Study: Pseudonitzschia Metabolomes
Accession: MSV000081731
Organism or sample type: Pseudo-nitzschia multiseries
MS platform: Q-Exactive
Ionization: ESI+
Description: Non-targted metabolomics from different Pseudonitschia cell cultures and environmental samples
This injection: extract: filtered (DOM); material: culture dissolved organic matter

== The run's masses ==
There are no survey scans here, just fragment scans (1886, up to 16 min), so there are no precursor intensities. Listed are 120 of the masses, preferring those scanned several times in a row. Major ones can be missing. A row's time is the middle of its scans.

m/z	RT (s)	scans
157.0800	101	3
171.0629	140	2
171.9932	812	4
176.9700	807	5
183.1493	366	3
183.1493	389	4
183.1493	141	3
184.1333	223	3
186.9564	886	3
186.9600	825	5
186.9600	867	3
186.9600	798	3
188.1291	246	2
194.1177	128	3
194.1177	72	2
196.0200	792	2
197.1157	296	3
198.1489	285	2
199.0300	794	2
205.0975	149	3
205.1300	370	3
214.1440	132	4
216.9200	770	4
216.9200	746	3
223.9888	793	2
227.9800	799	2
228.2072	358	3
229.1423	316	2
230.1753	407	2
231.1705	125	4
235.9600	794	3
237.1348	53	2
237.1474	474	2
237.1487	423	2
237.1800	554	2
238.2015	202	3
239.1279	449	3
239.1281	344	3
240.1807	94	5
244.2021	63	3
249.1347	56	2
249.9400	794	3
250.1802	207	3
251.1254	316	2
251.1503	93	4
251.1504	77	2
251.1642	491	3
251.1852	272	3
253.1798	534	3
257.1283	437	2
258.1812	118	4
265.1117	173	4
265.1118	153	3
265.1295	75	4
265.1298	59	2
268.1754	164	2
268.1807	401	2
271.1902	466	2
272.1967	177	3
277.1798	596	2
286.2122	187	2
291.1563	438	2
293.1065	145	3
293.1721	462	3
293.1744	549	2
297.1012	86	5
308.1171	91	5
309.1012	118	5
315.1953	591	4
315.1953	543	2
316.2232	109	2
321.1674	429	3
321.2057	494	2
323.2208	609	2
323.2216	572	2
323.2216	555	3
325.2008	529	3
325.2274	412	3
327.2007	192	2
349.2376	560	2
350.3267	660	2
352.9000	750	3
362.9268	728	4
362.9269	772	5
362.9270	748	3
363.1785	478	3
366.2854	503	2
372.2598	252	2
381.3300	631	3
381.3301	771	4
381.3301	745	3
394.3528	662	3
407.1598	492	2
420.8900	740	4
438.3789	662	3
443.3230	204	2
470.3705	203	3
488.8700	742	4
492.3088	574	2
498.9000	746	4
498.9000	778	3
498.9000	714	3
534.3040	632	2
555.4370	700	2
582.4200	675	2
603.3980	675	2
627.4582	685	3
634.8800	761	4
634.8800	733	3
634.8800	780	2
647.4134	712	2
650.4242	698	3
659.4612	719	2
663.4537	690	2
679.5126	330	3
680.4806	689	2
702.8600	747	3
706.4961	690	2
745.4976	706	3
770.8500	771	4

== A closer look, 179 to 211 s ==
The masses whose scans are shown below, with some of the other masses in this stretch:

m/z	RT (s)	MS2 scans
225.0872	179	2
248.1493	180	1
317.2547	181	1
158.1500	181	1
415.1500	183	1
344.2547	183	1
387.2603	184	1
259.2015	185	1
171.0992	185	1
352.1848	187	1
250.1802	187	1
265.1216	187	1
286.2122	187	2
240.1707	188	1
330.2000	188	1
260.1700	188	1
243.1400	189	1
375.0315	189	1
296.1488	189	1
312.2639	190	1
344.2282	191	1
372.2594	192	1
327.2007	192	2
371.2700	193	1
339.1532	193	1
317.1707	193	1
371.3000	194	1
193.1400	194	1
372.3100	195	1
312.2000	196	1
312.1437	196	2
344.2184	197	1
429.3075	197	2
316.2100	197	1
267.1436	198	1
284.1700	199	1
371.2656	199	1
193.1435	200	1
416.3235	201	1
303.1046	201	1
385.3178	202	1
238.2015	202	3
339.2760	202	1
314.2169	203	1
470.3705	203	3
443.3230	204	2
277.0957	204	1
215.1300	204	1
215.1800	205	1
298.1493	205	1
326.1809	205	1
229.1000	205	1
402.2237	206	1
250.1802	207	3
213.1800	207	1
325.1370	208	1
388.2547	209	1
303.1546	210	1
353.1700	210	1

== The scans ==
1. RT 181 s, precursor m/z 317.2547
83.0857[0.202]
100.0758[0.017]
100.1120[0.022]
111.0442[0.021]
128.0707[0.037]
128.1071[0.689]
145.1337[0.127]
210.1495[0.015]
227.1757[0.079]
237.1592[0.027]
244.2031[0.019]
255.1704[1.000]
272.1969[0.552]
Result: Ranked ion formulas (unconfirmed): C15H33N4O3+ 0.52. Top candidate: [M+H]+ of C15H32N4O3. If C15H33N4O3+: fragment formulas: 272.1969 C13H26N3O3+, 227.1757 C12H23N2O2+, 145.1337 C7H17N2O+, 128.1071 C7H14NO+, 83.0857 C6H11+. Losses from the precursor: C2H7N to 272.1969.

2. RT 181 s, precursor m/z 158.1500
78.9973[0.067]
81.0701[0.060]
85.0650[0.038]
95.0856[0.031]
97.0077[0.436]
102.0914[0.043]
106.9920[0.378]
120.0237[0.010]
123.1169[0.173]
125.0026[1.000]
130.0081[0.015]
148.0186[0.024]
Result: No annotation.

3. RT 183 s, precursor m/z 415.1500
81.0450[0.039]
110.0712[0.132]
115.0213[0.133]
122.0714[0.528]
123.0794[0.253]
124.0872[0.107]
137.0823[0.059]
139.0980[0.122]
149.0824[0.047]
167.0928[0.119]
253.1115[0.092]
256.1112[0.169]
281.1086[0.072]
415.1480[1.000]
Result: Small ions: 167.0928 C7H11N4O+, 149.0824 C7H9N4+, 139.0980 C6H11N4+, 137.0823 C6H9N4+, 124.0872 C6H10N3+, 122.0714 C6H8N3+, 110.0712 C5H8N3+, 81.0450 C4H5N2+. Possible markers: 110.0712 (histidine immonium).

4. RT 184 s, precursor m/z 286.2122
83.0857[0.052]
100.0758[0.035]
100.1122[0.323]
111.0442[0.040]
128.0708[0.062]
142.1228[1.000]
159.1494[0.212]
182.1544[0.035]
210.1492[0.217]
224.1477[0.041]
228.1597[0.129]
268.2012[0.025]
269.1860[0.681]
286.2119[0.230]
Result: C14H28N3O3+; most likely C14H27N3O3 as [M+H]+. No structure assigned. (p = 0.85).
Possible structures for C14H27N3O3 [M+H]+ (probability): CC(=O)NCCCCCCNC(=O)CCCCC(N)=O (in silico), p=19%; not listed, p=81%
Peak formulas, by exact mass: 83.0857 C6H11+; 100.1122 C6H14N+; 128.0708 C6H10NO2+; 142.1228 C8H16NO+; 159.1494 C8H19N2O+; 210.1492 C12H20NO2+ (loss of C2H8N2O); 228.1597 C12H22NO3+ (loss of C2H6N2); 269.1860 C14H25N2O3+ (loss of NH3); 286.2119 C14H28N3O3+ (precursor)

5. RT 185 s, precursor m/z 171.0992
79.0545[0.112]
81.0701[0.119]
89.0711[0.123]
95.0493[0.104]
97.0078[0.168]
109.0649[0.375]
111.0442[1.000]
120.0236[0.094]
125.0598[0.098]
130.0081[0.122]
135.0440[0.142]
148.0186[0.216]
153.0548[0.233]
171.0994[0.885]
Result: Small ions: 125.0598 C7H9O2+, 111.0442 C6H7O2+, 95.0493 C6H7O+.

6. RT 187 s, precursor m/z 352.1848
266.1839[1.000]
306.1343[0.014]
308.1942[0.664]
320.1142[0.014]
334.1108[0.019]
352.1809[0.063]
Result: Losses from the precursor: CO2 to 308.1942, C3H2O3 to 266.1839.

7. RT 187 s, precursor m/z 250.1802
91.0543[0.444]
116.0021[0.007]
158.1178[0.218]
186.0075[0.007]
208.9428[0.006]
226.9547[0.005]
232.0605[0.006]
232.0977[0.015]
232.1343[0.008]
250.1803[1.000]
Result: C15H24NO2+; most likely C15H24NO2 as [M]+. No structure assigned. (p = 0.91).
Possible structures (probability): C[N+](C)(CCCCCC(=O)O)Cc1ccccc1 as [M]+ (in silico), p=21%; 8-(benzylamino)octanoic acid, O=C(O)CCCCCCCNCc1ccccc1 as [M+H]+, p=3%; not listed, p=76%
Peak formulas, by exact mass: 91.0543 C7H7+; 158.1178 C8H16NO2+ (loss of C7H8); 250.1803 C15H24NO2+ (precursor)

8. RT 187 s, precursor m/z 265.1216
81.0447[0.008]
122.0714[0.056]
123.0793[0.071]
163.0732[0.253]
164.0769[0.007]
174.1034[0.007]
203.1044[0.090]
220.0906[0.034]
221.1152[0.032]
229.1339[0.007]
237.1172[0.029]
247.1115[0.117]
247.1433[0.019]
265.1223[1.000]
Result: Losses from the precursor: H2O to 247.1115. Small ions: 122.0714 C6H8N3+.

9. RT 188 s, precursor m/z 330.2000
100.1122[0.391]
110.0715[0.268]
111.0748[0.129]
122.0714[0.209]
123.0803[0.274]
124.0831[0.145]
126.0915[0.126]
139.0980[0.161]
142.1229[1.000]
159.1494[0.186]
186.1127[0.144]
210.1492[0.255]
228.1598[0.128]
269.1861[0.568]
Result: Small ions: 159.1494 C8H19N2O+, 142.1229 C8H16NO+, 139.0980 C6H11N4+, 126.0915 C7H12NO+, 123.0803 C8H11O+, 122.0714 C6H8N3+, 110.0715 C5H8N3+, 100.1122 C6H14N+. Possible markers: 110.0715 (histidine immonium).

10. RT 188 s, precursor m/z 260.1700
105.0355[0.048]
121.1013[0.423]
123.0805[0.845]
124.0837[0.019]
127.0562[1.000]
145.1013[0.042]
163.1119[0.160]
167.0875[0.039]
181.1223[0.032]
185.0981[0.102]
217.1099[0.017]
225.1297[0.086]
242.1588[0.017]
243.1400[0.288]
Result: Unknown.

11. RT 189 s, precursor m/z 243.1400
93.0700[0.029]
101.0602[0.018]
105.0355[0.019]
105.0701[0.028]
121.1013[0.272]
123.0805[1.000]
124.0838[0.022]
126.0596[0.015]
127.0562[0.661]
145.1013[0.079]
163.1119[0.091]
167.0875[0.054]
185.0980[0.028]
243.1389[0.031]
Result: Small ions: 163.1119 C11H15O+, 145.1013 C11H13+, 123.0805 C8H11O+, 121.1013 C9H13+.

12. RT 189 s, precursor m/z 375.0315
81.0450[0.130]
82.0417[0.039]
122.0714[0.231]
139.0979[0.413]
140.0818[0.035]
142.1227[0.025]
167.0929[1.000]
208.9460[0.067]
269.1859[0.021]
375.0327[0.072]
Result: Ranked ion formulas (unconfirmed): C9H13N4NaO9P+ 0.63; C16H12ClN4O3S+ 0.15. Top candidate: [M+Na]+ of C9H13N4O9P. If C9H13N4NaO9P+: peaks explained: 208.9460 C2H3NaO8P+, 167.0929 C7H11N4O+, 139.0979 C6H11N4+, 122.0714 C6H8N3+, 81.0450 C4H5N2+.

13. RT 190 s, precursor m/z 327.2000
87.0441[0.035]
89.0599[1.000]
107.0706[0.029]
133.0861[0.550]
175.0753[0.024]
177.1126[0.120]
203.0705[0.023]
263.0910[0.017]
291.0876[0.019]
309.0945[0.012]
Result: Tentatively heptaethylene glycol, OCCOCCOCCOCCOCCOCCOCCO or a related isomer (C14H30O8, [M+H]+). (p = 0.69).
Possible structures for C14H30O8 [M+H]+ (probability): heptaethylene glycol, OCCOCCOCCOCCOCCOCCOCCO, p=14%; not listed, p=86%
Peak formulas, by exact mass: 89.0599 C4H9O2+; 133.0861 C6H13O3+; 177.1126 C8H17O4+

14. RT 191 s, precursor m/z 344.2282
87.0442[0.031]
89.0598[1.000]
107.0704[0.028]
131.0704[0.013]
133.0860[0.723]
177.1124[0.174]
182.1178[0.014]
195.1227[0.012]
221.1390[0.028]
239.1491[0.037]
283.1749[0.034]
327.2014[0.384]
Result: Appears at about the same time as scan 13, and the two masses fit one molecule, C14H30O8, as [M+H]+ there and [M+NH4]+ here. C14H30O8, seen as [M+NH4]+; assigned to heptaethylene glycol, OCCOCCOCCOCCOCCOCCOCCO. (p = 0.96). Class: Organooxygen compounds.
Possible structures for C14H30O8 [M+NH4]+ (probability): heptaethylene glycol, OCCOCCOCCOCCOCCOCCOCCO, p=96%; not listed, p=4%
Peak formulas, by exact mass: 89.0598 C4H9O2+ (piece *CCOCCO); 133.0860 C6H13O3+ (piece *CCOCCOCCO); 177.1124 C8H17O4+ (piece *CCOCCOCCOCCO); 327.2014 C14H31O8+ (loss of NH3)

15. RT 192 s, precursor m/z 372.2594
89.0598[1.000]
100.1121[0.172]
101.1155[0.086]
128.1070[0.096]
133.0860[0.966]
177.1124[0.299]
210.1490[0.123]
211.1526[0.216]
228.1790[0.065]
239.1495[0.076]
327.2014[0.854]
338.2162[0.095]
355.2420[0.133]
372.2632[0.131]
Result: C16H38NO8+; most likely C16H34O8 as [M+NH4]+. No structure assigned. (p = 0.83). Class: Organooxygen compounds.
Peak formulas, by exact mass: 89.0598 C4H9O2+; 133.0860 C6H13O3+; 177.1124 C8H17O4+; 239.1495 C10H23O6+; 327.2014 C14H31O8+ (loss of C2H7N); 372.2632 C16H38NO8+ (precursor)

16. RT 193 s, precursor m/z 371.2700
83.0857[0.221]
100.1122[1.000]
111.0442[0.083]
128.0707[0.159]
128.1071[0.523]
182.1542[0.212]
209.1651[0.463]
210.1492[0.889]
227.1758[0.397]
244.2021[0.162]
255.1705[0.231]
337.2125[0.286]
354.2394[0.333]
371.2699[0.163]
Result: Small ions: 128.1071 C7H14NO+, 128.0707 C6H10NO2+, 111.0442 C6H7O2+, 100.1122 C6H14N+, 83.0857 C6H11+.

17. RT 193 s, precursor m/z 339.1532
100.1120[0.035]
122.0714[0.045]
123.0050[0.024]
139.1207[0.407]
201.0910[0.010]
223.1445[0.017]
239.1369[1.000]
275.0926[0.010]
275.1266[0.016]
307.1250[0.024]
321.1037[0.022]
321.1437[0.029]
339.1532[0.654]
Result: [M+Na]+ of C14H24N2O6, probably O=C(O)CCC(=O)NCCCCCCNC(=O)CCC(=O)O. (p = 0.72).
Possible structures for C14H24N2O6 [M+Na]+ (probability): O=C(O)CCC(=O)NCCCCCCNC(=O)CCC(=O)O, p=72%; not listed, p=28%
Peak formulas, by exact mass: 139.1207 C6H16N2Na+; 239.1369 C10H20N2NaO3+; 339.1532 C14H24N2NaO6+ (precursor)

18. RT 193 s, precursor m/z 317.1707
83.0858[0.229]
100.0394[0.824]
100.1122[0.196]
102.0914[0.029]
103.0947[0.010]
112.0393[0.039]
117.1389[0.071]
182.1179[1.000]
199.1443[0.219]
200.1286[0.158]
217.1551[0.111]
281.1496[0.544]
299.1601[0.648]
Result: Appears at about the same time as scan 17, and the two masses fit one molecule, C14H24N2O6, as [M+Na]+ there and [M+H]+ here. [M+H]+ of C14H24N2O6, probably O=C(O)CCC(=O)NCCCCCCNC(=O)CCC(=O)O. (p = 0.71). Class: Carboxylic acids and derivatives.
Possible structures for C14H24N2O6 [M+H]+ (probability): O=C(O)CCC(=O)NCCCCCCNC(=O)CCC(=O)O, p=71%; not listed, p=29%
Peak formulas, by exact mass: 83.0858 C6H11+; 100.0394 C4H6NO2+; 100.1122 C6H14N+; 117.1389 C6H17N2+; 182.1179 C10H16NO2+; 199.1443 C10H19N2O2+; 200.1286 C10H18NO3+ (piece *CCCCCCNC(=O)CCC(=O)O); 217.1551 C10H21N2O3+ (piece *NCCCCCCNC(=O)CCC(=O)O); 281.1496 C14H21N2O4+ (loss of 2 H2O); 299.1601 C14H23N2O5+ (loss of H2O)

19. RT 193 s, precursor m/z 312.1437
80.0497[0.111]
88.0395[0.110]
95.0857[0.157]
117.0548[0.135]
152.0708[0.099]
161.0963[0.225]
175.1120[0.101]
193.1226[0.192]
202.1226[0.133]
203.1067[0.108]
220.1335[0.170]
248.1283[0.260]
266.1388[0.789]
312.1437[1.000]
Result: Level 2: 3-Pyrrolidineacetic acid, 2-carboxy-4-[(1Z,3E,5R)-5-carboxy-1-methyl-1,3-hexadien-1-yl]-, (2S,3S,4S)- | C15H21NO6 | [M+H]+ | CC(=CC=CC(C)C(=O)O)C1CNC(C(=O)O)C1CC(=O)O. Belongs to Carboxylic acids and derivatives.
Peak formulas, by exact mass: 80.0497 C5H6N+; 88.0395 C3H6NO2+; 95.0857 C7H11+; 152.0708 C8H10NO2+; 161.0963 C11H13O+; 175.1120 C12H15O+; 193.1226 C12H17O2+; 202.1226 C13H16NO+; 203.1067 C13H15O2+; 220.1335 C13H18NO2+ (loss of C2H4O4); 248.1283 C14H18NO3+ (loss of CH2O2 + H2O); 266.1388 C14H20NO4+ (loss of CH2O2); 312.1437 C15H22NO6+ (precursor)

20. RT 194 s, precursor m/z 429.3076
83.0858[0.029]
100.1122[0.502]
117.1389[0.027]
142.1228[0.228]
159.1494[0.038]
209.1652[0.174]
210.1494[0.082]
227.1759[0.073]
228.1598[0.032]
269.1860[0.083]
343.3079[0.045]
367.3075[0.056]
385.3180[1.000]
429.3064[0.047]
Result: C21H41N4O5+; most likely C21H40N4O5 as [M+H]+. No structure assigned. (p = 0.95). Class: Fatty Acyls.
Peak formulas, by exact mass: 100.1122 C6H14N+; 142.1228 C8H16NO+; 209.1652 C12H21N2O+; 210.1494 C12H20NO2+; 227.1759 C12H23N2O2+; 269.1860 C14H25N2O3+; 343.3079 C18H39N4O2+ (loss of C3H2O3); 367.3075 C20H39N4O2+ (loss of CH2O3); 385.3180 C20H41N4O3+ (loss of CO2); 429.3064 C21H41N4O5+ (precursor)

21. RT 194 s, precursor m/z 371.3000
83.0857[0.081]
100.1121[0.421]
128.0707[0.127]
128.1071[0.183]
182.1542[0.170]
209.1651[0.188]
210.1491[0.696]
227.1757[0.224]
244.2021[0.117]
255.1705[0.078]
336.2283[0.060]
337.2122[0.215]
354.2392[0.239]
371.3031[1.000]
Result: Small ions: 128.1071 C7H14NO+, 128.0707 C6H10NO2+, 100.1121 C6H14N+, 83.0857 C6H11+.

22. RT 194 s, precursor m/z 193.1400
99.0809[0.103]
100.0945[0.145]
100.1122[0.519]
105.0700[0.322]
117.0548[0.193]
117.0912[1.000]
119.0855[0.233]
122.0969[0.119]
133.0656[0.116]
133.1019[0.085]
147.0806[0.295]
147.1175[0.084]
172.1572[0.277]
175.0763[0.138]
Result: No confident match or formula.

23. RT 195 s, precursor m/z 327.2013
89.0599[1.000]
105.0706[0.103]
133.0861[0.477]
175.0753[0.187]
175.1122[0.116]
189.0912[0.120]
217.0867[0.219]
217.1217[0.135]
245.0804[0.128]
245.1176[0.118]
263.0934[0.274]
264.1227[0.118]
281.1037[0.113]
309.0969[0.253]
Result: Comes out with scan 14, and together they fit one molecule, C14H30O8, as [M+NH4]+ there and [M+H]+ here. Tentatively heptaethylene glycol, OCCOCCOCCOCCOCCOCCOCCO (C14H30O8, [M+H]+). (p = 0.61). Class: Organooxygen compounds.
Possible structures for C14H30O8 [M+H]+ (probability): heptaethylene glycol, OCCOCCOCCOCCOCCOCCOCCO, p=61%; CCOC(O)COCCOCCOCCOCCOCCO, p=5%; not listed, p=34%
Peak formulas, by exact mass: 89.0599 C4H9O2+; 105.0706 C8H9+; 133.0861 C6H13O3+; 175.0753 C11H11O2+; 175.1122 C12H15O+

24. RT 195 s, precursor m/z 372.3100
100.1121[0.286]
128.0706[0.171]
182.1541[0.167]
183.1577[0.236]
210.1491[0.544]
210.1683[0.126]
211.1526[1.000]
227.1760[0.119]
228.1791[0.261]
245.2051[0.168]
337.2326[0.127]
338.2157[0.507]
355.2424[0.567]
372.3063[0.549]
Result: Small ions: 128.0706 C6H10NO2+, 100.1121 C6H14N+.

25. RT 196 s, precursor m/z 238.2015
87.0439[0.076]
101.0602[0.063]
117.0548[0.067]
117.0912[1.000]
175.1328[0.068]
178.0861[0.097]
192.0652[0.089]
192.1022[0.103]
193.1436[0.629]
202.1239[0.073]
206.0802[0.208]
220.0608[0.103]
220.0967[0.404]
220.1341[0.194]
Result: C11H28NO4+; most likely C11H24O4 as [M+NH4]+. No structure assigned. (p = 0.83).
Peak formulas, by exact mass: 87.0439 C4H7O2+; 101.0602 C5H9O2+; 117.0548 C5H9O3+; 117.0912 C6H13O2+; 175.1328 C9H19O3+; 193.1436 C9H21O4+ (loss of C2H7N)

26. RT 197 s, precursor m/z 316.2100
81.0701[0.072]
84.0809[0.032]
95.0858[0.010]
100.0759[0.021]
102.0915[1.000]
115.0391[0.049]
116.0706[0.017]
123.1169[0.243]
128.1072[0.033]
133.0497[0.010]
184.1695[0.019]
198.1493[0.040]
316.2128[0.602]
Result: Small ions: 123.1169 C9H15+, 102.0915 C5H12NO+, 81.0701 C6H9+.

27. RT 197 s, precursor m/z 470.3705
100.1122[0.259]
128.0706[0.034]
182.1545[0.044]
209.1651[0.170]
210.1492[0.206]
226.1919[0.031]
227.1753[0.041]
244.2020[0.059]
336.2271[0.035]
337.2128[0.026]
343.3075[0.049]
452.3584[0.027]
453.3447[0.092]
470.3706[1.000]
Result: C24H48N5O4+; most likely C24H47N5O4 as [M+H]+. No structure assigned. (p = 0.99).
Peak formulas, by exact mass: 100.1122 C6H14N+; 128.0706 C6H10NO2+; 182.1545 C11H20NO+; 209.1651 C12H21N2O+; 210.1492 C12H20NO2+; 226.1919 C12H24N3O+; 227.1753 C12H23N2O2+; 244.2020 C12H26N3O2+; 343.3075 C18H39N4O2+; 453.3447 C24H45N4O4+ (loss of NH3); 470.3706 C24H48N5O4+ (precursor)

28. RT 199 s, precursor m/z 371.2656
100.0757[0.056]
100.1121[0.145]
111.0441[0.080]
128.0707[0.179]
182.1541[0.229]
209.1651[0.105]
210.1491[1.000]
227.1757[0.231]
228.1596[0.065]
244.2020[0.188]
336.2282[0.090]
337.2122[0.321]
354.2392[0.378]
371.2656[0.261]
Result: The ion is C18H35N4O4+. (p = 1.00).
Peak formulas, by exact mass: 100.0757 C5H10NO+; 100.1121 C6H14N+; 111.0441 C6H7O2+; 128.0707 C6H10NO2+; 182.1541 C11H20NO+; 209.1651 C12H21N2O+; 210.1491 C12H20NO2+; 227.1757 C12H23N2O2+; 228.1596 C12H22NO3+; 244.2020 C12H26N3O2+; 336.2282 C18H30N3O3+ (loss of H2O + NH3); 354.2392 C18H32N3O4+ (loss of NH3); 371.2656 C18H35N4O4+ (precursor)

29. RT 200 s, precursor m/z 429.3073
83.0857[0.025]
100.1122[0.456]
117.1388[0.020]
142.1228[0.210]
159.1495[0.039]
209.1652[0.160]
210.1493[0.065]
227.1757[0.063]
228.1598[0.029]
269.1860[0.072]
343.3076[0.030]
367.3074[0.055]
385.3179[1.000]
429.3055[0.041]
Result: C21H41N4O5+; most likely C21H40N4O5 as [M+H]+. No structure assigned. (p = 0.95). Class: Fatty Acyls.
Peak formulas, by exact mass: 100.1122 C6H14N+; 142.1228 C8H16NO+; 209.1652 C12H21N2O+; 210.1493 C12H20NO2+; 227.1757 C12H23N2O2+; 269.1860 C14H25N2O3+; 367.3074 C20H39N4O2+ (loss of CH2O3); 385.3179 C20H41N4O3+ (loss of CO2); 429.3055 C21H41N4O5+ (precursor)

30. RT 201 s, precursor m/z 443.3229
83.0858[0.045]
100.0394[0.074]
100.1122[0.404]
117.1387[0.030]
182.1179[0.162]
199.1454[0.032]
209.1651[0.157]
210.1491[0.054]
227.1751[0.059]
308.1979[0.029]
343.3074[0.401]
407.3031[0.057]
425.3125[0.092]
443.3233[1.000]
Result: C22H43N4O5+; most likely C22H42N4O5 as [M+H]+. No structure assigned. (p = 0.97). Class: Fatty Acyls.
Possible structures for C22H42N4O5 [M+H]+ (probability): NCCCCCCNC(=O)CCCCC(=O)NCCCCCCNC(=O)CCC(=O)O (in silico), p=15%; not listed, p=85%
Peak formulas, by exact mass: 83.0858 C6H11+; 100.0394 C4H6NO2+; 100.1122 C6H14N+; 117.1387 C6H17N2+; 182.1179 C10H16NO2+; 209.1651 C12H21N2O+; 210.1491 C12H20NO2+; 227.1751 C12H23N2O2+; 343.3074 C18H39N4O2+; 407.3031 C22H39N4O3+ (loss of 2 H2O); 425.3125 C22H41N4O4+ (loss of H2O); 443.3233 C22H43N4O5+ (precursor)

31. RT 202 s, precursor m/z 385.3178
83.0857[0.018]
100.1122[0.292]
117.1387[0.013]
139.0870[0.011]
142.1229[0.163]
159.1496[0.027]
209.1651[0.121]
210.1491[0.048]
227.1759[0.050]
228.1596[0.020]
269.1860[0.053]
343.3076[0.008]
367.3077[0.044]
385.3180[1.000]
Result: C20H41N4O3+; most likely C20H40N4O3 as [M+H]+. No structure assigned. (p = 0.99). Class: Carboxylic acids and derivatives.
Possible structures for C20H40N4O3 [M+H]+ (probability): CC(=O)NCCCCCCNC(=O)CCCCC(=O)NCCCCCCN (in silico), p=19%; not listed, p=81%
Peak formulas, by exact mass: 83.0857 C6H11+; 100.1122 C6H14N+; 117.1387 C6H17N2+; 142.1229 C8H16NO+; 159.1496 C8H19N2O+; 209.1651 C12H21N2O+; 210.1491 C12H20NO2+; 227.1759 C12H23N2O2+; 228.1596 C12H22NO3+; 269.1860 C14H25N2O3+; 367.3077 C20H39N4O2+ (loss of H2O); 385.3180 C20H41N4O3+ (precursor)

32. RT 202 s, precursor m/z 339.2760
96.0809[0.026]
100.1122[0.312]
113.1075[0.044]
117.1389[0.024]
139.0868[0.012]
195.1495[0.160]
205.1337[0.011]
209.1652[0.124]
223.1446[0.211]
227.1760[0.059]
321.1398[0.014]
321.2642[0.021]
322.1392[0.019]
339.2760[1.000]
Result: Ranked ion formulas (unconfirmed): C18H35N4O2+ 0.77. Top candidate: [M+H]+ of C18H34N4O2. If C18H35N4O2+: fragments: 321.2642 C18H33N4O+, 227.1760 C12H23N2O2+, 223.1446 C12H19N2O2+, 209.1652 C12H21N2O+, 195.1495 C11H19N2O+, 117.1389 C6H17N2+, 113.1075 C6H13N2+, 100.1122 C6H14N+, 96.0809 C6H10N+.

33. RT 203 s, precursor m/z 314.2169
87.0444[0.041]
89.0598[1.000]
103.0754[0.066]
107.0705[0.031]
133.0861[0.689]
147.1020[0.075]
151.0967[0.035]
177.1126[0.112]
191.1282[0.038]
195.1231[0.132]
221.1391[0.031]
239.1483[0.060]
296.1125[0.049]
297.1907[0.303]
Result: C13H32NO7+; most likely C13H28O7 as [M+NH4]+. No structure assigned. (p = 0.98).
Peak formulas, by exact mass: 87.0444 C4H7O2+; 89.0598 C4H9O2+; 103.0754 C5H11O2+; 133.0861 C6H13O3+; 147.1020 C7H15O3+; 195.1231 C8H19O5+; 239.1483 C10H23O6+ (loss of C3H9NO); 297.1907 C13H29O7+ (loss of NH3)

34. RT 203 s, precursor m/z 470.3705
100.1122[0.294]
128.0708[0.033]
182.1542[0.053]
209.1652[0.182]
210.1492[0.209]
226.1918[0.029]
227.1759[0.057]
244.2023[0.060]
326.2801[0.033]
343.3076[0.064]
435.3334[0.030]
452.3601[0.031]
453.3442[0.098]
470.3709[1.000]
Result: C24H48N5O4+; most likely C24H47N5O4 as [M+H]+. No structure assigned. (p = 0.99).
Peak formulas, by exact mass: 100.1122 C6H14N+; 128.0708 C6H10NO2+; 182.1542 C11H20NO+; 209.1652 C12H21N2O+; 210.1492 C12H20NO2+; 226.1918 C12H24N3O+; 227.1759 C12H23N2O2+; 244.2023 C12H26N3O2+; 326.2801 C18H36N3O2+; 343.3076 C18H39N4O2+; 435.3334 C24H43N4O3+ (loss of H2O + NH3); 452.3601 C24H46N5O3+ (loss of H2O); 453.3442 C24H45N4O4+ (loss of NH3); 470.3709 C24H48N5O4+ (precursor)

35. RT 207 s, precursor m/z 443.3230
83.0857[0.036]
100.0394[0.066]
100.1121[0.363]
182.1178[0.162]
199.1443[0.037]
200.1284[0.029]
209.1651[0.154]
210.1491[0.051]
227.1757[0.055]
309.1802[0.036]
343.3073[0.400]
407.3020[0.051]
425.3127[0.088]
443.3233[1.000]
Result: C22H43N4O5+; most likely C22H42N4O5 as [M+H]+. No structure assigned. (p = 0.97). Class: Fatty Acyls.
Possible structures for C22H42N4O5 [M+H]+ (probability): NCCCCCCNC(=O)CCCCC(=O)NCCCCCCNC(=O)CCC(=O)O (in silico), p=15%; not listed, p=85%
Peak formulas, by exact mass: 83.0857 C6H11+; 100.0394 C4H6NO2+; 100.1121 C6H14N+; 182.1178 C10H16NO2+; 199.1443 C10H19N2O2+; 200.1284 C10H18NO3+; 209.1651 C12H21N2O+; 210.1491 C12H20NO2+; 227.1757 C12H23N2O2+; 343.3073 C18H39N4O2+; 407.3020 C22H39N4O3+ (loss of 2 H2O); 425.3127 C22H41N4O4+ (loss of H2O); 443.3233 C22H43N4O5+ (precursor)

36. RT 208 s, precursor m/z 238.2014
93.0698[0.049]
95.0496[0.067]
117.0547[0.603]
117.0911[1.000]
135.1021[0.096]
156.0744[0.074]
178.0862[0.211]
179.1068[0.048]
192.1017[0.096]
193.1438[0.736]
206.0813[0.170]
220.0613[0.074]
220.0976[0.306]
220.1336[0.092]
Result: Best ion formula, uncertain: C11H28NO4+. (p = 0.64).
Peak formulas, by exact mass: 93.0698 C7H9+; 95.0496 C6H7O+; 117.0547 C5H9O3+; 117.0911 C6H13O2+; 135.1021 C6H15O3+; 193.1438 C9H21O4+ (loss of C2H7N)

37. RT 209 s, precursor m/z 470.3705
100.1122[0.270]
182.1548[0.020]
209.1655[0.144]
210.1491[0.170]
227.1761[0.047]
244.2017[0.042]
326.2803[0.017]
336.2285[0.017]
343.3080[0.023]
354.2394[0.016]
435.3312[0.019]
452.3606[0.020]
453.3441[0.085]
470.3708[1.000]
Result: C24H48N5O4+; most likely C24H47N5O4 as [M+H]+. No structure assigned. (p = 0.97).
Peak formulas, by exact mass: 100.1122 C6H14N+; 182.1548 C11H20NO+; 209.1655 C12H21N2O+; 210.1491 C12H20NO2+; 227.1761 C12H23N2O2+; 244.2017 C12H26N3O2+; 326.2803 C18H36N3O2+; 343.3080 C18H39N4O2+; 354.2394 C18H32N3O4+; 452.3606 C24H46N5O3+ (loss of H2O); 453.3441 C24H45N4O4+ (loss of NH3); 470.3708 C24H48N5O4+ (precursor)

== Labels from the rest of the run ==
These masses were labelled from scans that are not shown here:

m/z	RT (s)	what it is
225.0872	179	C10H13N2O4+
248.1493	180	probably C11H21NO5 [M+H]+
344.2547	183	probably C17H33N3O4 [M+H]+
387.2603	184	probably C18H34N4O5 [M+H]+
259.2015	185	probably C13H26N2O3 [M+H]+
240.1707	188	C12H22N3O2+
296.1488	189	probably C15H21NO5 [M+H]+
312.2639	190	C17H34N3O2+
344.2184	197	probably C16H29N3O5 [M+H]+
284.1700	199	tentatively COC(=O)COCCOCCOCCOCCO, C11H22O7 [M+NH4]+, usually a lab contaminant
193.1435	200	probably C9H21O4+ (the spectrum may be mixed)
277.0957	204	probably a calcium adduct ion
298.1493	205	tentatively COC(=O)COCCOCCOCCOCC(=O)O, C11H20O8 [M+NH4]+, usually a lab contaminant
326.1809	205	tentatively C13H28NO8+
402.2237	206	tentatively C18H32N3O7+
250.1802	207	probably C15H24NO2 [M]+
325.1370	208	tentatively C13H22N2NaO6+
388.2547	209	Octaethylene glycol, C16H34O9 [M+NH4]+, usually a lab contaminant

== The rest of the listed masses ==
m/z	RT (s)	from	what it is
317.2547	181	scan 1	not assigned
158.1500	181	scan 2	not assigned
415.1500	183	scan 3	not assigned
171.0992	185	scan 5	not assigned
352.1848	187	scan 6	not assigned
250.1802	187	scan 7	probably C15H24NO2 [M]+
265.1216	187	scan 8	not assigned
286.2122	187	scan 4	probably C14H27N3O3 [M+H]+
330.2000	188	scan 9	not assigned
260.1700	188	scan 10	not assigned
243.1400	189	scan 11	not assigned
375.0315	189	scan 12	not assigned
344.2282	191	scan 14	heptaethylene glycol, C14H30O8 [M+NH4]+, usually a lab contaminant
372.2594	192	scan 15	probably C16H34O8 [M+NH4]+
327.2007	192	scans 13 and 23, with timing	probably [M+H]+ of the molecule that gives 344.2282 (heptaethylene glycol), usually a lab contaminant
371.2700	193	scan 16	not assigned
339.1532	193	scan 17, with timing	probably [M+Na]+ of the molecule that gives 317.1707 (likely O=C(O)CCC(=O)NCCCCCCNC(=O)CCC(=O)O), usually a lab contaminant
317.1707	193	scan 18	likely O=C(O)CCC(=O)NCCCCCCNC(=O)CCC(=O)O, C14H24N2O6 [M+H]+, usually a lab contaminant
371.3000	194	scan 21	not assigned
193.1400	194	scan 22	not assigned
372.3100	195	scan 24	not assigned
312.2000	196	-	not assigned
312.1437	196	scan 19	putatively 3-Pyrrolidineacetic acid, 2-carboxy-4-[(1Z,3E,5R)-5-carboxy-1-methyl-1,3-hexadien-1-yl]-, (2S,3S,4S)-, C15H21NO6 [M+H]+
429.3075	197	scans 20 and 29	probably C21H40N4O5 [M+H]+
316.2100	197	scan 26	not assigned
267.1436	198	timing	probably [M+H]+ of the molecule that gives 284.1700 (tentatively COC(=O)COCCOCCOCCOCCO), usually a lab contaminant
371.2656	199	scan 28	C18H35N4O4+
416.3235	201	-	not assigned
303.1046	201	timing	probably [M+Na]+ of the molecule that gives 298.1493 (tentatively COC(=O)COCCOCCOCCOCC(=O)O), usually a lab contaminant
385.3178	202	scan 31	probably C20H40N4O3 [M+H]+
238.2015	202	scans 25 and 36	probably C11H24O4 [M+NH4]+
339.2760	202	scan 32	not assigned
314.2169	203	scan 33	probably C13H28O7 [M+NH4]+, in a PEG-type series, so probably a contaminant
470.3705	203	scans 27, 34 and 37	probably C24H47N5O4 [M+H]+
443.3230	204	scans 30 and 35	probably C22H42N4O5 [M+H]+
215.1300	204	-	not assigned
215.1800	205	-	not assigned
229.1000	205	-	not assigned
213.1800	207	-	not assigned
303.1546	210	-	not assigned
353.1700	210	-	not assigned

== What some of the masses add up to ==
- At 191 s, 2 masses probably come from one molecule, heptaethylene glycol (C14H30O8), usually a lab contaminant: 344.2282 [M+NH4]+ and 327.2007 [M+H]+.
- At 193 s, 2 masses probably come from one molecule, likely O=C(O)CCC(=O)NCCCCCCNC(=O)CCC(=O)O (C14H24N2O6), usually a lab contaminant: 317.1707 [M+H]+ and 339.1532 [M+Na]+.
- At 199 s, 2 masses probably come from one molecule, tentatively COC(=O)COCCOCCOCCOCCO (C11H22O7), usually a lab contaminant: 284.1700 [M+NH4]+ and 267.1436 [M+H]+.
- At 205 s, 2 masses probably come from one molecule, tentatively COC(=O)COCCOCCOCCOCC(=O)O (C11H20O8), usually a lab contaminant: 298.1493 [M+NH4]+ and 303.1046 [M+Na]+.